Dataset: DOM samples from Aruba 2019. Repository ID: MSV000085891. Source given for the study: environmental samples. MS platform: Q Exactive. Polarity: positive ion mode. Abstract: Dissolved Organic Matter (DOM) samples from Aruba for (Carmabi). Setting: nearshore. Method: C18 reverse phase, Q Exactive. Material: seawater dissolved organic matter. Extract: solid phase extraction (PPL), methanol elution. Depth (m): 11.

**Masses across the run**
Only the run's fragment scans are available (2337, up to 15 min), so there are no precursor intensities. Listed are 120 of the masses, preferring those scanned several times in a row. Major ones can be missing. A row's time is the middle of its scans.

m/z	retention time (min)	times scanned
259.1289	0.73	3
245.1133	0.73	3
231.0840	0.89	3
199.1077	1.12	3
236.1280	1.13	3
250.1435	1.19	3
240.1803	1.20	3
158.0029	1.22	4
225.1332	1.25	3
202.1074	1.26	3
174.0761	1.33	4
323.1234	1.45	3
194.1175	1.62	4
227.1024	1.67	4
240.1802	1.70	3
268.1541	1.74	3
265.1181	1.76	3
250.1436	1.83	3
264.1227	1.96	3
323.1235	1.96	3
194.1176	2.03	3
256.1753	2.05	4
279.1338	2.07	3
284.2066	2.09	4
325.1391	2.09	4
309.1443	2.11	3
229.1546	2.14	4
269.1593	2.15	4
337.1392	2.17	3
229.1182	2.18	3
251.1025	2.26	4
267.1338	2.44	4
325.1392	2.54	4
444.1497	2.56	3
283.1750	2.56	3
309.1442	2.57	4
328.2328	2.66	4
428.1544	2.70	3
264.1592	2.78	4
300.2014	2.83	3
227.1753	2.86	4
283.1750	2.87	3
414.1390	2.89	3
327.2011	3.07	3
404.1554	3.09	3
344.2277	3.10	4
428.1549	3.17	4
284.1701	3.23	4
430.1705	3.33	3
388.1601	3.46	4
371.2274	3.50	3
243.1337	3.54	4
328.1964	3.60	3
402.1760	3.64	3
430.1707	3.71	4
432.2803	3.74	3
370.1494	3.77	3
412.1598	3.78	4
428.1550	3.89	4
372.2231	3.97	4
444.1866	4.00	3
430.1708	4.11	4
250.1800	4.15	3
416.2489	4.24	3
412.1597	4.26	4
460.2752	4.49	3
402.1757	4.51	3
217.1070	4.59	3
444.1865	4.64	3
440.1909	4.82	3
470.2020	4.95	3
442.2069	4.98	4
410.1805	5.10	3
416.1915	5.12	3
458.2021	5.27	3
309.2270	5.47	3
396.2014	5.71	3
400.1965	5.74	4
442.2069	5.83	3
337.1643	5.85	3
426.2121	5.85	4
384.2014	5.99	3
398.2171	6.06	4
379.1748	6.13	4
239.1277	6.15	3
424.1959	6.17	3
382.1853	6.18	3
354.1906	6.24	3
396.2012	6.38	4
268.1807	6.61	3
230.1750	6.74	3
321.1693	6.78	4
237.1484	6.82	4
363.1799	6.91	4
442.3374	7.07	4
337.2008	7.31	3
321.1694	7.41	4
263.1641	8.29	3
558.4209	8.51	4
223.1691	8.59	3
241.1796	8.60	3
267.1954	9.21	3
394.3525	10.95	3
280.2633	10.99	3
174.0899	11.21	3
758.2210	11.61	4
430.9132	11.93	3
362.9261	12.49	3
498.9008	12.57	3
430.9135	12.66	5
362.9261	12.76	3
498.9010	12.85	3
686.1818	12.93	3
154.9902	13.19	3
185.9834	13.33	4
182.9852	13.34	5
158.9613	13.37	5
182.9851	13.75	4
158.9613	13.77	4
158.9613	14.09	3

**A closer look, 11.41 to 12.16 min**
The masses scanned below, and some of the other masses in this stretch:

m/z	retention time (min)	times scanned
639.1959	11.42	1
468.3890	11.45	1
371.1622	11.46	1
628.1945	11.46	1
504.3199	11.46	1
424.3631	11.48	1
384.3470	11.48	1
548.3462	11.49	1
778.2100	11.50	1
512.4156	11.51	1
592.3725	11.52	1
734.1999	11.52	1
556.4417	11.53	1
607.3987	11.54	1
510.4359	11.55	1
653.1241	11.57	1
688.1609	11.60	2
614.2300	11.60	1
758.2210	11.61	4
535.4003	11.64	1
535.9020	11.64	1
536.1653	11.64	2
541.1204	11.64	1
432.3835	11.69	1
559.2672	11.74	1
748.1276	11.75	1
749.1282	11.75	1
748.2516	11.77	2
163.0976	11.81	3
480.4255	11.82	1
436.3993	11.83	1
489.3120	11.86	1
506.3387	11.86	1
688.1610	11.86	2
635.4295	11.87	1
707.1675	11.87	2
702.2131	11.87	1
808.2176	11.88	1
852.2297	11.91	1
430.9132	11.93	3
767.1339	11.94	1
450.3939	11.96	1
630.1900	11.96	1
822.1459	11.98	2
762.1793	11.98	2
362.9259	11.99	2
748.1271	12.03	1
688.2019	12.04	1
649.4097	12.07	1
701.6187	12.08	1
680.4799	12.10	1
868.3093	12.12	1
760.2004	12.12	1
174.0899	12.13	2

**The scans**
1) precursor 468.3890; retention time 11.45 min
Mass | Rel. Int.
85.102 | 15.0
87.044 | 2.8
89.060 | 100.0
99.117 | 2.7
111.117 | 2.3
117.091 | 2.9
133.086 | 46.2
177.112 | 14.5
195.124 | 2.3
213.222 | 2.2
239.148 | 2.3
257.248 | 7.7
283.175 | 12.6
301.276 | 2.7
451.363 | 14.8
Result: Ion C24H54NO7+, likely [M+NH4]+ of C24H50O7; structure open. Confidence 0.82.
Ranked candidates for C24H50O7 [M+NH4]+: 0.21 Hexaethylene glycol monododecyl ether, CCCCCCCCCCCCOCCOCCOCCOCCOCCOCCO | 0.05 CCCCCCCCCCC(C)OCCOCCOCCOCCOCCOCCO (in silico) | 0.74 something else
Peaks: 451.363: C24H51O7+ loss of NH3 | 283.175: C12H27O7+ | 257.248: C16H33O2+ | 85.102: C6H13+

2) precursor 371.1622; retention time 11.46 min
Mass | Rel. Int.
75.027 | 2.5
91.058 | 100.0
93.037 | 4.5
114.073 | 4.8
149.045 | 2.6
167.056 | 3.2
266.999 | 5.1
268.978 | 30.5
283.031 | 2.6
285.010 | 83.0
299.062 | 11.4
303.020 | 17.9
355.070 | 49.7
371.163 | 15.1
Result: Reads as siloxane background ion. Confidence 0.95.

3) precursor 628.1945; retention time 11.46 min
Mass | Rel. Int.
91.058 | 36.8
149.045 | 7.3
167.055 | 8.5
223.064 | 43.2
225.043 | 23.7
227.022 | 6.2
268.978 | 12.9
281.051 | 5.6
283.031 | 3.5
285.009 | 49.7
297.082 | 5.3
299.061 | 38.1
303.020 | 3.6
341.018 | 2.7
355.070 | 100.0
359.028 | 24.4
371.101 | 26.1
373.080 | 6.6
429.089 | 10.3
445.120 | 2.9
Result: Reads as siloxane background ion. Confidence 0.95.

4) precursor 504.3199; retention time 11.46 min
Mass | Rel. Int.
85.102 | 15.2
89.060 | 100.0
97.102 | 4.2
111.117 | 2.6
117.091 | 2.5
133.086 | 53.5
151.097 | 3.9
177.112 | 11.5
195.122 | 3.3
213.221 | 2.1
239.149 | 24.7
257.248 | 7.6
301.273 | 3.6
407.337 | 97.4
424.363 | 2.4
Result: Likely C12-alkyl-5-ethoxy-sulfate, CCCCCCCCCCCCOCCOCCOCCOCCOCCOS(=O)(=O)O or a close isomer (C22H46O9S, [M+NH4]+). Confidence 0.74.
Peaks: 407.337: C22H47O6+ loss of H3NO3S | 257.248: C16H33O2+ | 239.149: C10H23O6+ | 177.112: C8H17O4+ | 133.086: C6H13O3+ | 97.102: C7H13+ | 89.060: C4H9O2+ | 85.102: C6H13+

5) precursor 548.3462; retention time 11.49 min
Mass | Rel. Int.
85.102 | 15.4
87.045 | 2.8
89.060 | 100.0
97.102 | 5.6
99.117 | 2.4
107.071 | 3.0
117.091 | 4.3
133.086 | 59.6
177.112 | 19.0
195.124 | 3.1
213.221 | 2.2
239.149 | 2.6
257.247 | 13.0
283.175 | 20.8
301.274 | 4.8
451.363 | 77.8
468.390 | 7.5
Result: [M+NH4]+ of C24H50O10S; a weak lead is CCCCCCCCCCCCOCCOCCOCCOCCOCCOCCOS(=O)(=O)O or something close to it. Confidence 0.70.
Peaks: 451.363: C24H51O7+ loss of H3NO3S | 301.274: C18H37O3+ | 283.175: C12H27O7+ | 177.112: C8H17O4+ | 133.086: C6H13O3+ | 117.091: C6H13O2+ | 97.102: C7H13+ | 89.060: C4H9O2+ | 85.102: C6H13+

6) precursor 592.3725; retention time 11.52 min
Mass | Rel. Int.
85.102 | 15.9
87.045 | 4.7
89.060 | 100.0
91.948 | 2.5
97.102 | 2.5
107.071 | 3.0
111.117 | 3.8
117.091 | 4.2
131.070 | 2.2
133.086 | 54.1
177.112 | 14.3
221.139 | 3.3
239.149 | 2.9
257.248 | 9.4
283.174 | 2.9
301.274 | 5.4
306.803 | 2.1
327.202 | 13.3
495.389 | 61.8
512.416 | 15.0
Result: [M+NH4]+ of C26H54O11S; a weak lead is CCCCCCCCCCCCOCCOCCOCCOCCOCCOCCOCCOS(=O)(=O)O or something close to it. Confidence 0.57.
Peaks: 495.389: C26H55O8+ loss of H3NO3S | 327.202: C14H31O8+ | 301.274: C18H37O3+ | 257.248: C16H33O2+ | 177.112: C8H17O4+ | 133.086: C6H13O3+ | 117.091: C6H13O2+ | 89.060: C4H9O2+ | 87.045: C4H7O2+ | 85.102: C6H13+

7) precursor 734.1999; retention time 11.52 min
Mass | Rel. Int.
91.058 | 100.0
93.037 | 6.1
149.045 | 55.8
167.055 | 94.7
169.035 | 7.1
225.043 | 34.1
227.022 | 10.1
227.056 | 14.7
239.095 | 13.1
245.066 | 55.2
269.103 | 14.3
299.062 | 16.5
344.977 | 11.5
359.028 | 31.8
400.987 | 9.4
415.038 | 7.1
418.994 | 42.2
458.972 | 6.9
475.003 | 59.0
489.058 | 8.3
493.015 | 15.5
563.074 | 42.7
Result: Reads as siloxane background ion. Confidence 0.95.

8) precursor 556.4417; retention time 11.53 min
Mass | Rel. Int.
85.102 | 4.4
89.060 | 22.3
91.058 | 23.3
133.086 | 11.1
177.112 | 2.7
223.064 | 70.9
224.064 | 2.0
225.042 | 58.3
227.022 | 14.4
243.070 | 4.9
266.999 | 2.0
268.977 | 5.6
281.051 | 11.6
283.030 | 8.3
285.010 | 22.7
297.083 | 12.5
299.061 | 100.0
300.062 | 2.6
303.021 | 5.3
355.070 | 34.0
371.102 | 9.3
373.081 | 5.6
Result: Small ions: 133.086 C6H13O3+, 89.060 C4H9O2+. Possible markers: 89.060 (polyethylene glycol unit).

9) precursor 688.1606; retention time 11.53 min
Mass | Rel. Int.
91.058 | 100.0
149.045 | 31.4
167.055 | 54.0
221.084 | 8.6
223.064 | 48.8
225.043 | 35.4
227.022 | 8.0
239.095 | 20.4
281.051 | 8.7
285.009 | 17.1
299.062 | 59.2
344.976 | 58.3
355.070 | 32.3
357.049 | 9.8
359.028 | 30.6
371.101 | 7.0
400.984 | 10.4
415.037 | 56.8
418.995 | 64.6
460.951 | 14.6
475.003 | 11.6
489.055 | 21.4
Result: Reads as siloxane background ion. Confidence 0.95.

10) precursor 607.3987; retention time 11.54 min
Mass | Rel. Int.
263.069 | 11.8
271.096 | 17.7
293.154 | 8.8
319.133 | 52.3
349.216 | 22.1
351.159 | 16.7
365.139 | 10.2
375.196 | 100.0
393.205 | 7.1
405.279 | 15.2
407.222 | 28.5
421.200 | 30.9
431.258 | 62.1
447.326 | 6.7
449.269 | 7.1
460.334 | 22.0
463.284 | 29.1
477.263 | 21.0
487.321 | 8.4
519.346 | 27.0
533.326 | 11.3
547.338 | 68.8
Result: Ion C38H55O6+, likely [M+H]+ of C38H54O6; structure open. Confidence 0.88.
Peaks: 533.326: C34H45O5+ loss of C4H10O | 519.346: C34H47O4+ loss of C4H8O2 | 487.321: C33H43O3+ | 477.263: C30H37O5+ | 463.284: C30H39O4+ | 460.334: C32H44O2+• | 449.269: C29H37O4+ | 447.326: C31H43O2+ | 431.258: C29H35O3+ | 407.222: C26H31O4+ | 405.279: C28H37O2+ | 375.196: C25H27O3+ | 365.139: C22H21O5+ | 351.159: C22H23O4+ | 349.216: C24H29O2+ | 319.133: C21H19O3+ | 293.154: C20H21O2+ | 271.096: C16H15O4+

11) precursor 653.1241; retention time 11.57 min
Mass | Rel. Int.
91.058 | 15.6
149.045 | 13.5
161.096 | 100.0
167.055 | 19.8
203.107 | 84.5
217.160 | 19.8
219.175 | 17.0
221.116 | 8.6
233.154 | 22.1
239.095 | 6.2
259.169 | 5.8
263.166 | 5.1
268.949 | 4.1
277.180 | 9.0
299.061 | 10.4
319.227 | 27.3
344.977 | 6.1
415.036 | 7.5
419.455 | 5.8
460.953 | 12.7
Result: Reads as siloxane background ion. A better scan would help confirm this. Confidence 0.93.

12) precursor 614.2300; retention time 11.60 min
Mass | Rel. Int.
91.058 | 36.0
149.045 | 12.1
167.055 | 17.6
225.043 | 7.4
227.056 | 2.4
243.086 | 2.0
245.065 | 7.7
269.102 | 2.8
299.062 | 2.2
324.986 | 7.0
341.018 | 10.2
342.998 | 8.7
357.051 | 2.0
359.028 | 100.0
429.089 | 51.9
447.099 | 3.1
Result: Reads as siloxane background ion. Confidence 0.95.

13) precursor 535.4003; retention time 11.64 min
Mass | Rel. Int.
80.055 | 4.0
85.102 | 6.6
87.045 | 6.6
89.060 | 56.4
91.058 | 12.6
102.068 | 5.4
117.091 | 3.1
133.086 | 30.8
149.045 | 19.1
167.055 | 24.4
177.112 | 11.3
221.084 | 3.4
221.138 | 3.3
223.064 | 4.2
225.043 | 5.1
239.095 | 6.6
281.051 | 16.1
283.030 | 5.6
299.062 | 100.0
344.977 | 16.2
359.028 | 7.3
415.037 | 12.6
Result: Small ions: 149.045 C5H9O5+, 133.086 C6H13O3+, 89.060 C4H9O2+. Possible markers: 133.086 (polyethylene glycol unit), 89.060 (polyethylene glycol unit).

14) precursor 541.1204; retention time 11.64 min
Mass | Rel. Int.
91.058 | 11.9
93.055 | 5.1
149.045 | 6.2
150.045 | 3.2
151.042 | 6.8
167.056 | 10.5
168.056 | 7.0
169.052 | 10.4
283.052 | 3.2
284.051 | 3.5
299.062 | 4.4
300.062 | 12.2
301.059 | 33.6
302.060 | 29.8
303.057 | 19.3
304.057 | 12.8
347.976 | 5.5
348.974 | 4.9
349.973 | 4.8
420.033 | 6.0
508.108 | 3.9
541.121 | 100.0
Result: Small ions: 149.045 C5H9O5+, 93.055 C3H9O3+.

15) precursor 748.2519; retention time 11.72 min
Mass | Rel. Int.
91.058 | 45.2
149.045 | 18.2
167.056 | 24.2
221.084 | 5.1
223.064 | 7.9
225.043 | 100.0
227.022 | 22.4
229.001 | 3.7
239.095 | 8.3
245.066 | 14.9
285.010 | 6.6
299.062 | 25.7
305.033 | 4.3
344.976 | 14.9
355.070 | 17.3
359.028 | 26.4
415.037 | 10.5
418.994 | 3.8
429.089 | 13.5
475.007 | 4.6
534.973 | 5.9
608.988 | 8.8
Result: Reads as siloxane background ion. Confidence 0.95.

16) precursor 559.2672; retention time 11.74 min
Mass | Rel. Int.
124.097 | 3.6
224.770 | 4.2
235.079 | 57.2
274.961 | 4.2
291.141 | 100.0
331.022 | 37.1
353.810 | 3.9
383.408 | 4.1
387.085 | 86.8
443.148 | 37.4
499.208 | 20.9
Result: Formula candidates: C32H40NaO7+ 0.09.

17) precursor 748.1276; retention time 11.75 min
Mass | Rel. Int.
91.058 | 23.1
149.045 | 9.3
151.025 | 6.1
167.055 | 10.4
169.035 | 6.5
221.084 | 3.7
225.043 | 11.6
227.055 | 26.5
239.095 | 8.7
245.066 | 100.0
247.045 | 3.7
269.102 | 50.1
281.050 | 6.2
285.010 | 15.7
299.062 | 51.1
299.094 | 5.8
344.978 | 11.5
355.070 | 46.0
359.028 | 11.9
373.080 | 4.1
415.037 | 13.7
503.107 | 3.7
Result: Reads as siloxane background ion. Confidence 0.95.

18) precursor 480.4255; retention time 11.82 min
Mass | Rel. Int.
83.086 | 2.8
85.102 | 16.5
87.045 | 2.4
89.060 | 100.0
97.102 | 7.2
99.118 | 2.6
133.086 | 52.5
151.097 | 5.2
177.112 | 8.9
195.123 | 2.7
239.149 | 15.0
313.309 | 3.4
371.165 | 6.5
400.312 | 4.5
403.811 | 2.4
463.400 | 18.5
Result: [M+NH4]+ of C26H54O6; a weak lead is 2-[2-[2-[2-(2-hexadecoxyethoxy)ethoxy]ethoxy]ethoxy]ethanol, CCCCCCCCCCCCCCCCOCCOCCOCCOCCOCCO or something close to it. Confidence 0.69.
Peaks: 463.400: C26H55O6+ loss of NH3 | 239.149: C10H23O6+ | 151.097: C6H15O4+ | 97.102: C7H13+ | 85.102: C6H13+

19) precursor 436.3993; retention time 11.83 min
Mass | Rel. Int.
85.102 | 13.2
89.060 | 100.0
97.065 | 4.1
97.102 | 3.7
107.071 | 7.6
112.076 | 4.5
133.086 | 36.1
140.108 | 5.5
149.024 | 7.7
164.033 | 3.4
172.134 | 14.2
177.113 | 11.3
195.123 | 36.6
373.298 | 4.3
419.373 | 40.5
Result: Likely 2-[2-[2-(2-hexadecoxyethoxy)ethoxy]ethoxy]ethanol, CCCCCCCCCCCCCCCCOCCOCCOCCOCCO or a close isomer (C24H50O5, [M+NH4]+). Confidence 0.72. Class: Organooxygen compounds.
Peaks: 419.373: C24H51O5+ loss of NH3 | 195.123: C8H19O5+ | 172.134: C9H18NO2+ | 107.071: C4H11O3+ | 97.065: C6H9O+ | 85.102: C6H13+

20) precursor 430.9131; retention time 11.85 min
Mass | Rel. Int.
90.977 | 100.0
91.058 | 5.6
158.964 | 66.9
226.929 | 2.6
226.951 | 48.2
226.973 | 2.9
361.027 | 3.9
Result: Reads as salt cluster ion. Confidence 0.84.

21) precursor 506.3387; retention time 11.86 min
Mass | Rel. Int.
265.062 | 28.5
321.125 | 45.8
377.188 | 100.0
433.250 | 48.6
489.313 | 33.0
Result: [M+NH4]+ of C29H45O4P; best candidate, uncertain: bis(2,4-ditert-butylphenyl) methyl phosphate, COP(=O)(Oc1ccc(C(C)(C)C)cc1C(C)(C)C)Oc1ccc(C(C)(C)C)cc1C(C)(C)C. Confidence 0.64.
Ranked candidates for C29H45O4P [M+NH4]+: 0.64 bis(2,4-ditert-butylphenyl) methyl phosphate, COP(=O)(Oc1ccc(C(C)(C)C)cc1C(C)(C)C)Oc1ccc(C(C)(C)C)cc1C(C)(C)C | 0.36 something else
Peaks: 489.313: C29H46O4P+ loss of NH3 | 433.250: C25H38O4P+ loss of C4H11N | 377.188: C21H30O4P+ | 321.125: C17H22O4P+ | 265.062: C13H14O4P+

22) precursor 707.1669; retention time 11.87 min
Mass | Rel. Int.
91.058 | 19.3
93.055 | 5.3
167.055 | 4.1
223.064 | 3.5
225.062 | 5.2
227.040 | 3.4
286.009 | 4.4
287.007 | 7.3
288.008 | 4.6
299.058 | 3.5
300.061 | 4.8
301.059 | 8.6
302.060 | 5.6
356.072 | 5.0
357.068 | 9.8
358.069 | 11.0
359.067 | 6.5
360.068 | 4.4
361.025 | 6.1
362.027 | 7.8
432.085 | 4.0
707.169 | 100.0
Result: Small ions: 93.055 C3H9O3+.

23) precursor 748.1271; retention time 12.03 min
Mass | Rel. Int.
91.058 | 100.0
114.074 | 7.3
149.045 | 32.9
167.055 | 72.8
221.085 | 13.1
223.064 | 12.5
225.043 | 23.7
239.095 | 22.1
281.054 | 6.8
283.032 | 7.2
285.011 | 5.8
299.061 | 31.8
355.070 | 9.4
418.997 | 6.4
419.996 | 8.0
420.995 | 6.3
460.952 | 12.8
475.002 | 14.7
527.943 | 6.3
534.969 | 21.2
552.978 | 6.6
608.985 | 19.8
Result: Reads as siloxane background ion. Confidence 0.95.

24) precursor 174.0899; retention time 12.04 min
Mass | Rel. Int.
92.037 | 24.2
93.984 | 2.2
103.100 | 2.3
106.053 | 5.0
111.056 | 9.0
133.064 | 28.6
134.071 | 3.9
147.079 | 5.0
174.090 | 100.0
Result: Precursor loses HCN to 147.079. Small ions: 134.071 C7H8N3+.

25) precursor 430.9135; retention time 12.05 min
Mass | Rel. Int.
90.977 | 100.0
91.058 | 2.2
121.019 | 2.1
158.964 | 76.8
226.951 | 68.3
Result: Reads as salt cluster ion. Confidence 0.84.

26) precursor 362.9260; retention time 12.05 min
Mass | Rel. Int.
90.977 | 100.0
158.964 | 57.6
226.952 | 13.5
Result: Reads as salt cluster ion. Confidence 0.94.

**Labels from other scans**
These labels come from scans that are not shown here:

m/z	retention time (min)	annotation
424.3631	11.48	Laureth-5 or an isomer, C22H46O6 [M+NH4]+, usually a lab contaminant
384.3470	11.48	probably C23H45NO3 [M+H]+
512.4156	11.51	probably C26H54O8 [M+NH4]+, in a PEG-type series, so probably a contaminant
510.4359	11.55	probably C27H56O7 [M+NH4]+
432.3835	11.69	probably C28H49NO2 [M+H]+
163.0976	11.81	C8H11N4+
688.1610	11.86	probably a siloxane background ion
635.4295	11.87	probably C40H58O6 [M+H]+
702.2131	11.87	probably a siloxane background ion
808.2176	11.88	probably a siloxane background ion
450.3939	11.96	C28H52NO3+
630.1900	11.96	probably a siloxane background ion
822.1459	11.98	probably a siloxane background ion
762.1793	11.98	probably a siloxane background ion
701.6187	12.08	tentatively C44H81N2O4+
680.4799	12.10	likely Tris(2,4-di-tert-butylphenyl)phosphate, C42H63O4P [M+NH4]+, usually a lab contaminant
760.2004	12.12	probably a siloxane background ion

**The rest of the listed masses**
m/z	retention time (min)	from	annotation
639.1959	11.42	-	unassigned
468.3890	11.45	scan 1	probably C24H50O7 [M+NH4]+, in a PEG-type series, so probably a contaminant
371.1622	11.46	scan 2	probably a siloxane background ion
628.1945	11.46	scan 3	probably a siloxane background ion
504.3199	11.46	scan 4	likely C12-alkyl-5-ethoxy-sulfate or an isomer, C22H46O9S [M+NH4]+, usually a lab contaminant
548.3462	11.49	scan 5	tentatively CCCCCCCCCCCCOCCOCCOCCOCCOCCOCCOS(=O)(=O)O or an isomer, C24H50O10S [M+NH4]+, usually a lab contaminant
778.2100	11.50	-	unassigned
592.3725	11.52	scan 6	tentatively CCCCCCCCCCCCOCCOCCOCCOCCOCCOCCOCCOS(=O)(=O)O or an isomer, C26H54O11S [M+NH4]+, usually a lab contaminant
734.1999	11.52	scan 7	probably a siloxane background ion
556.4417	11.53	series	likely an ethoxylated polymer, one of a series with steps of C2H4O
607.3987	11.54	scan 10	probably C38H54O6 [M+H]+
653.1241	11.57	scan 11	probably a siloxane background ion
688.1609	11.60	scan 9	probably a siloxane background ion
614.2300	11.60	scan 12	probably a siloxane background ion
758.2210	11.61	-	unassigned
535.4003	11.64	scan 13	unassigned
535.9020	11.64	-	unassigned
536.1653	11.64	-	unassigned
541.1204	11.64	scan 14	unassigned
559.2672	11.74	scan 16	unassigned
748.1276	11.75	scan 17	probably a siloxane background ion
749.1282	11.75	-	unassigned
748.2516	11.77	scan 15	probably a siloxane background ion
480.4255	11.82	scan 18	tentatively 2-[2-[2-[2-(2-hexadecoxyethoxy)ethoxy]ethoxy]ethoxy]ethanol or an isomer, C26H54O6 [M+NH4]+, usually a lab contaminant
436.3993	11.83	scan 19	likely 2-[2-[2-(2-hexadecoxyethoxy)ethoxy]ethoxy]ethanol or an isomer, C24H50O5 [M+NH4]+, usually a lab contaminant
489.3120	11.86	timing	probably [M+H]+ of the molecule that gives 506.3387 (tentatively bis(2,4-ditert-butylphenyl) methyl phosphate), usually a lab contaminant
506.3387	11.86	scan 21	tentatively bis(2,4-ditert-butylphenyl) methyl phosphate, C29H45O4P [M+NH4]+, usually a lab contaminant
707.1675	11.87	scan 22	unassigned
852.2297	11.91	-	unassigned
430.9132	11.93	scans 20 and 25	probably a salt cluster ion
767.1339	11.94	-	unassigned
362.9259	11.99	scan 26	probably a salt cluster ion
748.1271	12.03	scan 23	probably a siloxane background ion
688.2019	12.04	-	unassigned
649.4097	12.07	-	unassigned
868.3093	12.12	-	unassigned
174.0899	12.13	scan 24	unassigned

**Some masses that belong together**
- At 11.86 min, 2 masses probably come from one molecule, tentatively bis(2,4-ditert-butylphenyl) methyl phosphate (C29H45O4P), usually a lab contaminant: 506.3387 [M+NH4]+ and 489.3120 [M+H]+.